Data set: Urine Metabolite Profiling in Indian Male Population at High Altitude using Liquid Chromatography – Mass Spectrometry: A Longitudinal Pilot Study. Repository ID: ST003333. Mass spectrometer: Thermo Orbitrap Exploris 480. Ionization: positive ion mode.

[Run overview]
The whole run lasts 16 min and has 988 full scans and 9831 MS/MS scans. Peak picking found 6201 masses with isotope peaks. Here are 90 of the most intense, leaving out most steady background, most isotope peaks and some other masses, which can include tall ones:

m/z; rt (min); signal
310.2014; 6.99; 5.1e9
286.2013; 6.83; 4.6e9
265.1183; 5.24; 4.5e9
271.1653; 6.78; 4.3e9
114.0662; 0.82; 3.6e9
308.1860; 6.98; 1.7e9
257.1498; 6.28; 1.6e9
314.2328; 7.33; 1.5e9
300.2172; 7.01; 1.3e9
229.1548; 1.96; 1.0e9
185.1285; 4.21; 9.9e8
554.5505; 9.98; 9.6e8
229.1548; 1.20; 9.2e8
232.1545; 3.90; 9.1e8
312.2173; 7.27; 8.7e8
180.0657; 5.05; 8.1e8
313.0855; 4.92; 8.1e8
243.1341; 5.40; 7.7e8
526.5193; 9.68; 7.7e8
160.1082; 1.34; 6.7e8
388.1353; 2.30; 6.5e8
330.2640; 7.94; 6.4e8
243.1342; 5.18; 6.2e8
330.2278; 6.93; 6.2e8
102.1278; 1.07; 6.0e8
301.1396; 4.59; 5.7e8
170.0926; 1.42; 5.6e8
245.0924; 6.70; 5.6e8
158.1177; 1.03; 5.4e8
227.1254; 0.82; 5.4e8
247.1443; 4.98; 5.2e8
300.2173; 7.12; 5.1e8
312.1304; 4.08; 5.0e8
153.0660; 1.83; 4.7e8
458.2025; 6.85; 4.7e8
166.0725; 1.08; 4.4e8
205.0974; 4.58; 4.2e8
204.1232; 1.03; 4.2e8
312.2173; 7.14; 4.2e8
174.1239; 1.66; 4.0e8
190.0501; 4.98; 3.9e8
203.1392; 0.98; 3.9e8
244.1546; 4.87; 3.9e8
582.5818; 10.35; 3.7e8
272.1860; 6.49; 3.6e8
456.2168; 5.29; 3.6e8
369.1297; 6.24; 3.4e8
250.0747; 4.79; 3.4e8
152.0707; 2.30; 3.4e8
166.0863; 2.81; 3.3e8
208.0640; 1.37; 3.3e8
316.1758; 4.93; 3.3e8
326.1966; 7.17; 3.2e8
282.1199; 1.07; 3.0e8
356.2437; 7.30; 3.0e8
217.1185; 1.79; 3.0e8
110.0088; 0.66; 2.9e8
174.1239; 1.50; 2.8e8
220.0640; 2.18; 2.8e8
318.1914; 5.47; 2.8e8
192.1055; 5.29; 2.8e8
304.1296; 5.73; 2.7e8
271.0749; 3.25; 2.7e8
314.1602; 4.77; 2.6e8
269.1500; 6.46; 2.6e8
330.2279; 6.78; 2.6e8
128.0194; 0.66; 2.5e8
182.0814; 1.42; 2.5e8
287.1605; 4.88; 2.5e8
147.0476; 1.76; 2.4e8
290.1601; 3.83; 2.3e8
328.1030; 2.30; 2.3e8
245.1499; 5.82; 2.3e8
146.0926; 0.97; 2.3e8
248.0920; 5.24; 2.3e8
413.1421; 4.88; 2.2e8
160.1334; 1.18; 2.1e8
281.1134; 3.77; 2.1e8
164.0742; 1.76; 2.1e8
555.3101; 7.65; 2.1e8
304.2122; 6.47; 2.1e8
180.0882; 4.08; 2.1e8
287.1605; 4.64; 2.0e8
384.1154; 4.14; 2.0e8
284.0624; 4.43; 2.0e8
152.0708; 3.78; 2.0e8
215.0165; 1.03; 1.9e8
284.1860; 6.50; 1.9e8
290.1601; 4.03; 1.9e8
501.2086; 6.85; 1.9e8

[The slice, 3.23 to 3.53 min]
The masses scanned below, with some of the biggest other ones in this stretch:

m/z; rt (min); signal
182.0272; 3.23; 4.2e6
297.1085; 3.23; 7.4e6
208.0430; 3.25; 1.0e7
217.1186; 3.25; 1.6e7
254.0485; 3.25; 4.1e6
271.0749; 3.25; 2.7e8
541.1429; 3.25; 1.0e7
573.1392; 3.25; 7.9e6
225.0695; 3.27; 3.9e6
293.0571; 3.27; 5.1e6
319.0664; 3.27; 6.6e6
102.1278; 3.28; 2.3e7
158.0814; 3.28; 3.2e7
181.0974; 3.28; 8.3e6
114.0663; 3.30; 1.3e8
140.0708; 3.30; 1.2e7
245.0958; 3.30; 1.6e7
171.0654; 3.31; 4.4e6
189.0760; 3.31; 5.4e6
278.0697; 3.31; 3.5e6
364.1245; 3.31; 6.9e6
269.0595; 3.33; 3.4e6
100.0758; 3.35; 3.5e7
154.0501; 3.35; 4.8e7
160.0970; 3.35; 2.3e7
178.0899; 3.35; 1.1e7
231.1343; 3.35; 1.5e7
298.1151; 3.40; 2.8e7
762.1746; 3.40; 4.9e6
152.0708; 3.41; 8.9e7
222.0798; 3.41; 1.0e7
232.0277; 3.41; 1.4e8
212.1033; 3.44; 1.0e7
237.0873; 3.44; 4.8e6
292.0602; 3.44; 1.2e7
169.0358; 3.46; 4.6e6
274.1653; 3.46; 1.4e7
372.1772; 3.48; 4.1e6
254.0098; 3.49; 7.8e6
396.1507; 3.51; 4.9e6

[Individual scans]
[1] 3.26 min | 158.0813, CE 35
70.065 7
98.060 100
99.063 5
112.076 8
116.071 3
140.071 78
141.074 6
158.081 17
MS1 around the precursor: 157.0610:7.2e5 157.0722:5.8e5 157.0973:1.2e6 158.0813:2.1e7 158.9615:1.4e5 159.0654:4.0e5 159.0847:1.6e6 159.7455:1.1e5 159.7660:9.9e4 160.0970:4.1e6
Composition C7H12NO3+; not identified further. This scan alone may not settle the call. (p = 0.98).
Annotated peaks: 158.081 C7H12NO3+ (precursor) | 140.071 C7H10NO2+ (loss of H2O) | 112.076 C6H10NO+ (loss of CH2O2) | 98.060 C5H8NO+ (loss of C2H4O2) | 70.065 C4H8N+ (loss of C3H4O3)

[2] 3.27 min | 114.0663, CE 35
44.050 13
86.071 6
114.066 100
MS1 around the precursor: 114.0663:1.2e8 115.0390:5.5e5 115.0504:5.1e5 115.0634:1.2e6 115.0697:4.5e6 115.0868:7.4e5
[M+H]+ of C4H7N3O, probably Creatinine, CN1CC(=O)NC1=N. (p = 0.85).
Candidates for C4H7N3O [M+H]+, with the chance of each: Creatinine, CN1CC(=O)NC1=N, p=0.85 | something else, p=0.15
Annotated peaks: 114.066 C4H8N3O+ (precursor) | 86.071 C3H8N3+ (loss of CO) | 44.050 C2H6N+ (loss of C2H2N2O)

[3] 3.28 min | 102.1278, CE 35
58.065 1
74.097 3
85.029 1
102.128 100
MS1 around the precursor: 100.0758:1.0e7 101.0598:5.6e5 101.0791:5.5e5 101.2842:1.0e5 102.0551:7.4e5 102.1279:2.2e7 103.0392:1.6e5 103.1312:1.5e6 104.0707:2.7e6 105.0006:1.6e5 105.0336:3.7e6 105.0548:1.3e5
Ion C6H16N+, likely [M+H]+ of C6H15N; structure open. (p = 0.78).
Candidates for C6H15N [M+H]+, with the chance of each: Triethylamine, CCN(CC)CC, p=0.49 | hexylamine, CCCCCCN, p=0.16 | something else, p=0.35
Annotated peaks: 102.128 C6H16N+ (precursor) | 74.097 C4H12N+ (loss of C2H4) | 58.065 C3H8N+ (loss of C3H8)

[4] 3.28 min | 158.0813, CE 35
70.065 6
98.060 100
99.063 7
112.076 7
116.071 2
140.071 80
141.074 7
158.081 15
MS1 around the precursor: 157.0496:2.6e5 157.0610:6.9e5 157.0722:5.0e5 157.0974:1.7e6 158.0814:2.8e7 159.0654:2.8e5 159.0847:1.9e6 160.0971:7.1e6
Composition C7H12NO3+; not identified further. This scan alone may not settle the call. (p = 0.98).
Annotated peaks: 158.081 C7H12NO3+ (precursor) | 140.071 C7H10NO2+ (loss of H2O) | 112.076 C6H10NO+ (loss of CH2O2) | 98.060 C5H8NO+ (loss of C2H4O2) | 70.065 C4H8N+ (loss of C3H4O3)

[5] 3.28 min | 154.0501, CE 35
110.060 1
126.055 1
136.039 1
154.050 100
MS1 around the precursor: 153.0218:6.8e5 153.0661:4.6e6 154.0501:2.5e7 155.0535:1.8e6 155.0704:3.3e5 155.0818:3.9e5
Ion C7H8NO3+, likely [M+H]+ of C7H7NO3; structure open. (p = 0.78).
Candidates for C7H7NO3 [M+H]+, with the chance of each: 3-amino-5-hydroxybenzoic acid, Nc1cc(O)cc(C(=O)O)c1, p=0.36 | 6-hydroxy-7,7a-dihydro-3H-1,3-benzoxazol-2-one, O=C1NC2=CC=C(O)CC2O1, p=0.06 | 5-hydroxy-6-methylpyridine-3-carboxylic acid, Cc1ncc(C(=O)O)cc1O, p=0.05 | something else, p=0.53
Annotated peaks: 154.050 C7H8NO3+ (precursor) | 136.039 C7H6NO2+ (loss of H2O) | 126.055 C6H8NO2+ (loss of CO) | 110.060 C6H8NO+ (loss of CO2)

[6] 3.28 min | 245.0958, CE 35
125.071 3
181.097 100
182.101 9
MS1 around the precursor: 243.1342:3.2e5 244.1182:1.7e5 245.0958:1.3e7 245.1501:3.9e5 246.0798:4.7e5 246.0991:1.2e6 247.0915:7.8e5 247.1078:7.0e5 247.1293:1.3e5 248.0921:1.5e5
Tentatively Cyclo(L-Pro-OMet), C[S+]([O-])CCC1NC(=O)C2CCCN2C1=O or a related isomer (C10H16N2O3S, [M+H]+). (p = 0.63).
Annotated peaks: 181.097 C9H13N2O2+ (loss of CH4OS)

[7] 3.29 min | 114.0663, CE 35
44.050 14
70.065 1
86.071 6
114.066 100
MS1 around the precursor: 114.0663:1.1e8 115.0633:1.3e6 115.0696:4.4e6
Ion C4H8N3O+, likely [M+H]+ of C4H7N3O; structure open. (p = 0.82).
Candidates for C4H7N3O [M+H]+, with the chance of each: Creatinine, CN1CC(=O)NC1=N, p=0.30 | something else, p=0.70
Annotated peaks: 114.066 C4H8N3O+ (precursor) | 86.071 C3H8N3+ (loss of CO) | 44.050 C2H6N+ (loss of C2H2N2O)

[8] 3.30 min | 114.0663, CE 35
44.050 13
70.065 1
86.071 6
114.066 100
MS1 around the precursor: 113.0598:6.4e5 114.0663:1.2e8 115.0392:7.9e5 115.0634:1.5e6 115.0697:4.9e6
Ion C4H8N3O+, likely [M+H]+ of C4H7N3O; structure open. (p = 0.81).
Candidates for C4H7N3O [M+H]+, with the chance of each: Creatinine, CN1CC(=O)NC1=N, p=0.30 | something else, p=0.70
Annotated peaks: 114.066 C4H8N3O+ (precursor) | 86.071 C3H8N3+ (loss of CO) | 44.050 C2H6N+ (loss of C2H2N2O)

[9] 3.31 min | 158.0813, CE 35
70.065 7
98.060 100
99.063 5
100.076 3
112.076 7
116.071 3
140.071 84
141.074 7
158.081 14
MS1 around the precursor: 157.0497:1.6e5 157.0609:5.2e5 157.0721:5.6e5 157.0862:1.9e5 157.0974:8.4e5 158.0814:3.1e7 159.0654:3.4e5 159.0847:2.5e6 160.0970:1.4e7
Composition C7H12NO3+; not identified further. This scan alone may not settle the call. (p = 0.98).
Annotated peaks: 158.081 C7H12NO3+ (precursor) | 140.071 C7H10NO2+ (loss of H2O) | 112.076 C6H10NO+ (loss of CH2O2) | 98.060 C5H8NO+ (loss of C2H4O2) | 70.065 C4H8N+ (loss of C3H4O3)

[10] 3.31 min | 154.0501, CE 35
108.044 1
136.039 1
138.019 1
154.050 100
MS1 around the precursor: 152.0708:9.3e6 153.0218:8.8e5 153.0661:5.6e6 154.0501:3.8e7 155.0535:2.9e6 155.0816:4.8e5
Ion C7H8NO3+, likely [M+H]+ of C7H7NO3; structure open. (p = 0.75).
Candidates for C7H7NO3 [M+H]+, with the chance of each: 5-Aminosalicylic acid, Nc1ccc(O)c(C(=O)O)c1, p=0.16 | 3-Hydroxyanthranilic acid, Nc1c(O)cccc1C(=O)O, p=0.09 | 3-amino-4-hydroxybenzoic acid, Nc1cc(C(=O)O)ccc1O, p=0.04 | something else, p=0.71
Annotated peaks: 154.050 C7H8NO3+ (precursor) | 138.019 C6H4NO3+ (loss of CH4) | 136.039 C7H6NO2+ (loss of H2O) | 108.044 C6H6NO+ (loss of CH2O2)

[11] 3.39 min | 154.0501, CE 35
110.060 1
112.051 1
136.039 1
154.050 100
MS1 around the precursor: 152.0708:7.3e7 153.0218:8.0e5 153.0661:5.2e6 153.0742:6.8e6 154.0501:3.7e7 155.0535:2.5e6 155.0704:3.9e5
Composition C7H8NO3+; not identified further. (p = 0.98).
Annotated peaks: 154.050 C7H8NO3+ (precursor) | 136.039 C7H6NO2+ (loss of H2O) | 110.060 C6H8NO+ (loss of CO2)

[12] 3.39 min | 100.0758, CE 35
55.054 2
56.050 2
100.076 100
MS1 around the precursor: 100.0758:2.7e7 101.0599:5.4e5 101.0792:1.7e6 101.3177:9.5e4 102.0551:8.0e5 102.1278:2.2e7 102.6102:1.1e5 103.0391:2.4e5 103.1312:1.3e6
Composition C5H10NO+; not identified further. (p = 1.00).
Annotated peaks: 100.076 C5H10NO+ (precursor) | 56.050 C3H6N+ (loss of C2H4O) | 55.054 C4H7+ (loss of CH3NO)

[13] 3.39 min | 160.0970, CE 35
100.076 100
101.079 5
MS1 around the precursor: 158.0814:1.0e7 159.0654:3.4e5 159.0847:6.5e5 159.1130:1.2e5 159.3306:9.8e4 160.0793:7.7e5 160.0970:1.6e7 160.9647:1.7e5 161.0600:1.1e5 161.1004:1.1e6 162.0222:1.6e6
Ion C7H14NO3+, likely [M+H]+ of C7H13NO3; structure open. (p = 0.99).
Candidates for C7H13NO3 [M+H]+, with the chance of each: C2:0 N-Acyl 5-aminovaleric acid, CC(=O)NCCCCC(=O)O, p=0.36 | something else, p=0.64
Annotated peaks: 100.076 C5H10NO+ (loss of C2H4O2)

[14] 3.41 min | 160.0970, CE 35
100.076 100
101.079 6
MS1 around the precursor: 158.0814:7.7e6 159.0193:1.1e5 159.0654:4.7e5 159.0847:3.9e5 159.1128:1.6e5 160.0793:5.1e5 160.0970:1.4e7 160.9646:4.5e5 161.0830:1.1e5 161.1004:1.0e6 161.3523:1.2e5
Ion C7H14NO3+, likely [M+H]+ of C7H13NO3; structure open. (p = 0.99).
Candidates for C7H13NO3 [M+H]+, with the chance of each: C2:0 N-Acyl 5-aminovaleric acid, CC(=O)NCCCCC(=O)O, p=0.36 | something else, p=0.64
Annotated peaks: 100.076 C5H10NO+ (loss of C2H4O2)

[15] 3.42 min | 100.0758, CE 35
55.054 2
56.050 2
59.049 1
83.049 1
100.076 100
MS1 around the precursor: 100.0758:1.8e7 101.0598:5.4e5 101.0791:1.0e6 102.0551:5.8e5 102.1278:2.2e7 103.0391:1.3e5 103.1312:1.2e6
Composition C5H10NO+; not identified further. (p = 1.00).
Annotated peaks: 100.076 C5H10NO+ (precursor) | 83.049 C5H7O+ (loss of NH3) | 59.049 C3H7O+ (loss of C2H3N) | 56.050 C3H6N+ (loss of C2H4O) | 55.054 C4H7+ (loss of CH3NO)

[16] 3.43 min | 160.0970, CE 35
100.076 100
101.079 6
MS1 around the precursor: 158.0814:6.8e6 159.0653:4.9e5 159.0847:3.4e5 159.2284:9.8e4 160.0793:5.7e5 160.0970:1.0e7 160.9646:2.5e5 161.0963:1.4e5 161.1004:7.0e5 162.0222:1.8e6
Ion C7H14NO3+, likely [M+H]+ of C7H13NO3; structure open. (p = 0.99).
Candidates for C7H13NO3 [M+H]+, with the chance of each: C2:0 N-Acyl 5-aminovaleric acid, CC(=O)NCCCCC(=O)O, p=0.36 | something else, p=0.64
Annotated peaks: 100.076 C5H10NO+ (loss of C2H4O2)

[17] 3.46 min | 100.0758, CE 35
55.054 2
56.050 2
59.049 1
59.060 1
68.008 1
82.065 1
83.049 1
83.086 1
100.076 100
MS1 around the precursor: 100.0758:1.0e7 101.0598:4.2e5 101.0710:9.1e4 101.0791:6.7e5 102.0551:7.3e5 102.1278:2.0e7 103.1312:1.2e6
Composition C5H10NO+; not identified further. (p = 1.00).
Annotated peaks: 100.076 C5H10NO+ (precursor) | 83.049 C5H7O+ (loss of NH3) | 82.065 C5H8N+ (loss of H2O) | 59.049 C3H7O+ (loss of C2H3N) | 56.050 C3H6N+ (loss of C2H4O) | 55.054 C4H7+ (loss of CH3NO)

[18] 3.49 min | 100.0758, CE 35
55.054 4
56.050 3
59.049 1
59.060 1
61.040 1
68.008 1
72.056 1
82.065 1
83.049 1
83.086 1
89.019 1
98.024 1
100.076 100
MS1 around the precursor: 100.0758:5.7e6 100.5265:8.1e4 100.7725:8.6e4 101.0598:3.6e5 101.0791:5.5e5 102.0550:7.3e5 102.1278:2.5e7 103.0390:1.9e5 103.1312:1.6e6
Composition C5H10NO+; not identified further. (p = 1.00).
Annotated peaks: 100.076 C5H10NO+ (precursor) | 83.049 C5H7O+ (loss of NH3) | 82.065 C5H8N+ (loss of H2O) | 59.049 C3H7O+ (loss of C2H3N) | 56.050 C3H6N+ (loss of C2H4O) | 55.054 C4H7+ (loss of CH3NO)

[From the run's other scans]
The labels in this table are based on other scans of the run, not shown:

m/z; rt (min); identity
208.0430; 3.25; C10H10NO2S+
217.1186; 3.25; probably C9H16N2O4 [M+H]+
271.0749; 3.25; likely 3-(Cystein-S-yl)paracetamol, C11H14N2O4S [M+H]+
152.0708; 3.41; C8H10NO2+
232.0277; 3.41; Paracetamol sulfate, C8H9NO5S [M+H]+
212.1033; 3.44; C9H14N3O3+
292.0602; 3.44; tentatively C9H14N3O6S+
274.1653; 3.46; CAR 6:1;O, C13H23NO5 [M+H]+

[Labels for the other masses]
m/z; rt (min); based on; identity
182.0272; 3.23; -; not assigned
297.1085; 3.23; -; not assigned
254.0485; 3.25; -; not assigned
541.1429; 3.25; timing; probably [2M+H]+ of the molecule that gives 271.0749 (likely 3-(Cystein-S-yl)paracetamol)
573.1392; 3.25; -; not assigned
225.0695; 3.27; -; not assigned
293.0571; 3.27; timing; probably [M+Na]+ of the molecule that gives 271.0749 (likely 3-(Cystein-S-yl)paracetamol)
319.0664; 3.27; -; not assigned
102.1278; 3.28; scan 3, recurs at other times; probably C6H15N [M+H]+ (perhaps background, or a peak's tail)
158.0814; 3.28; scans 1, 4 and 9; probably C7H12NO3+
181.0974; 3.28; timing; probably an in-source fragment of the molecule that gives 245.0958 (tentatively Cyclo(L-Pro-OMet) or an isomer)
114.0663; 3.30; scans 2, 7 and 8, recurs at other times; likely Creatinine, C4H7N3O [M+H]+ (perhaps background, or a peak's tail)
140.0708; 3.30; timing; probably an in-source fragment of the molecule that gives 158.0814 (C7H12NO3+)
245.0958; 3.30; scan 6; tentatively Cyclo(L-Pro-OMet) or an isomer, C10H16N2O3S [M+H]+
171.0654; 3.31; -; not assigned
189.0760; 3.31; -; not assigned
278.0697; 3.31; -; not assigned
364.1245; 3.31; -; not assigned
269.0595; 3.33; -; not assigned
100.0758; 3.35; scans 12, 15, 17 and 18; C5H10NO+
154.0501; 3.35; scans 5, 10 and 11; probably C7H7NO3 [M+H]+
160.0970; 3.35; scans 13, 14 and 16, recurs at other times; probably C7H13NO3 [M+H]+ (perhaps background, or a peak's tail)
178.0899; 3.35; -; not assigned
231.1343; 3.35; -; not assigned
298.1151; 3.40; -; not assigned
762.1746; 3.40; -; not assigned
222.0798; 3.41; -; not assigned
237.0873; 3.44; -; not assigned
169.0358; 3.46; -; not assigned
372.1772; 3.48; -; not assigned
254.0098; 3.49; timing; probably [M+Na]+ of the molecule that gives 232.0277 (Paracetamol sulfate)
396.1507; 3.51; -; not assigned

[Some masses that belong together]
- At 3.25 min, 3 masses probably come from one molecule, likely 3-(Cystein-S-yl)paracetamol (C11H14N2O4S): 271.0749 [M+H]+, 293.0571 [M+Na]+ and 541.1429 [2M+H]+.
- At 3.30 min, 2 masses probably come from one molecule, tentatively Cyclo(L-Pro-OMet) or an isomer (C10H16N2O3S): 245.0958 [M+H]+ and 181.0974 fragment.
- At 3.41 min, 2 masses probably come from one molecule, Paracetamol sulfate (C8H9NO5S): 232.0277 [M+H]+ and 254.0098 [M+Na]+.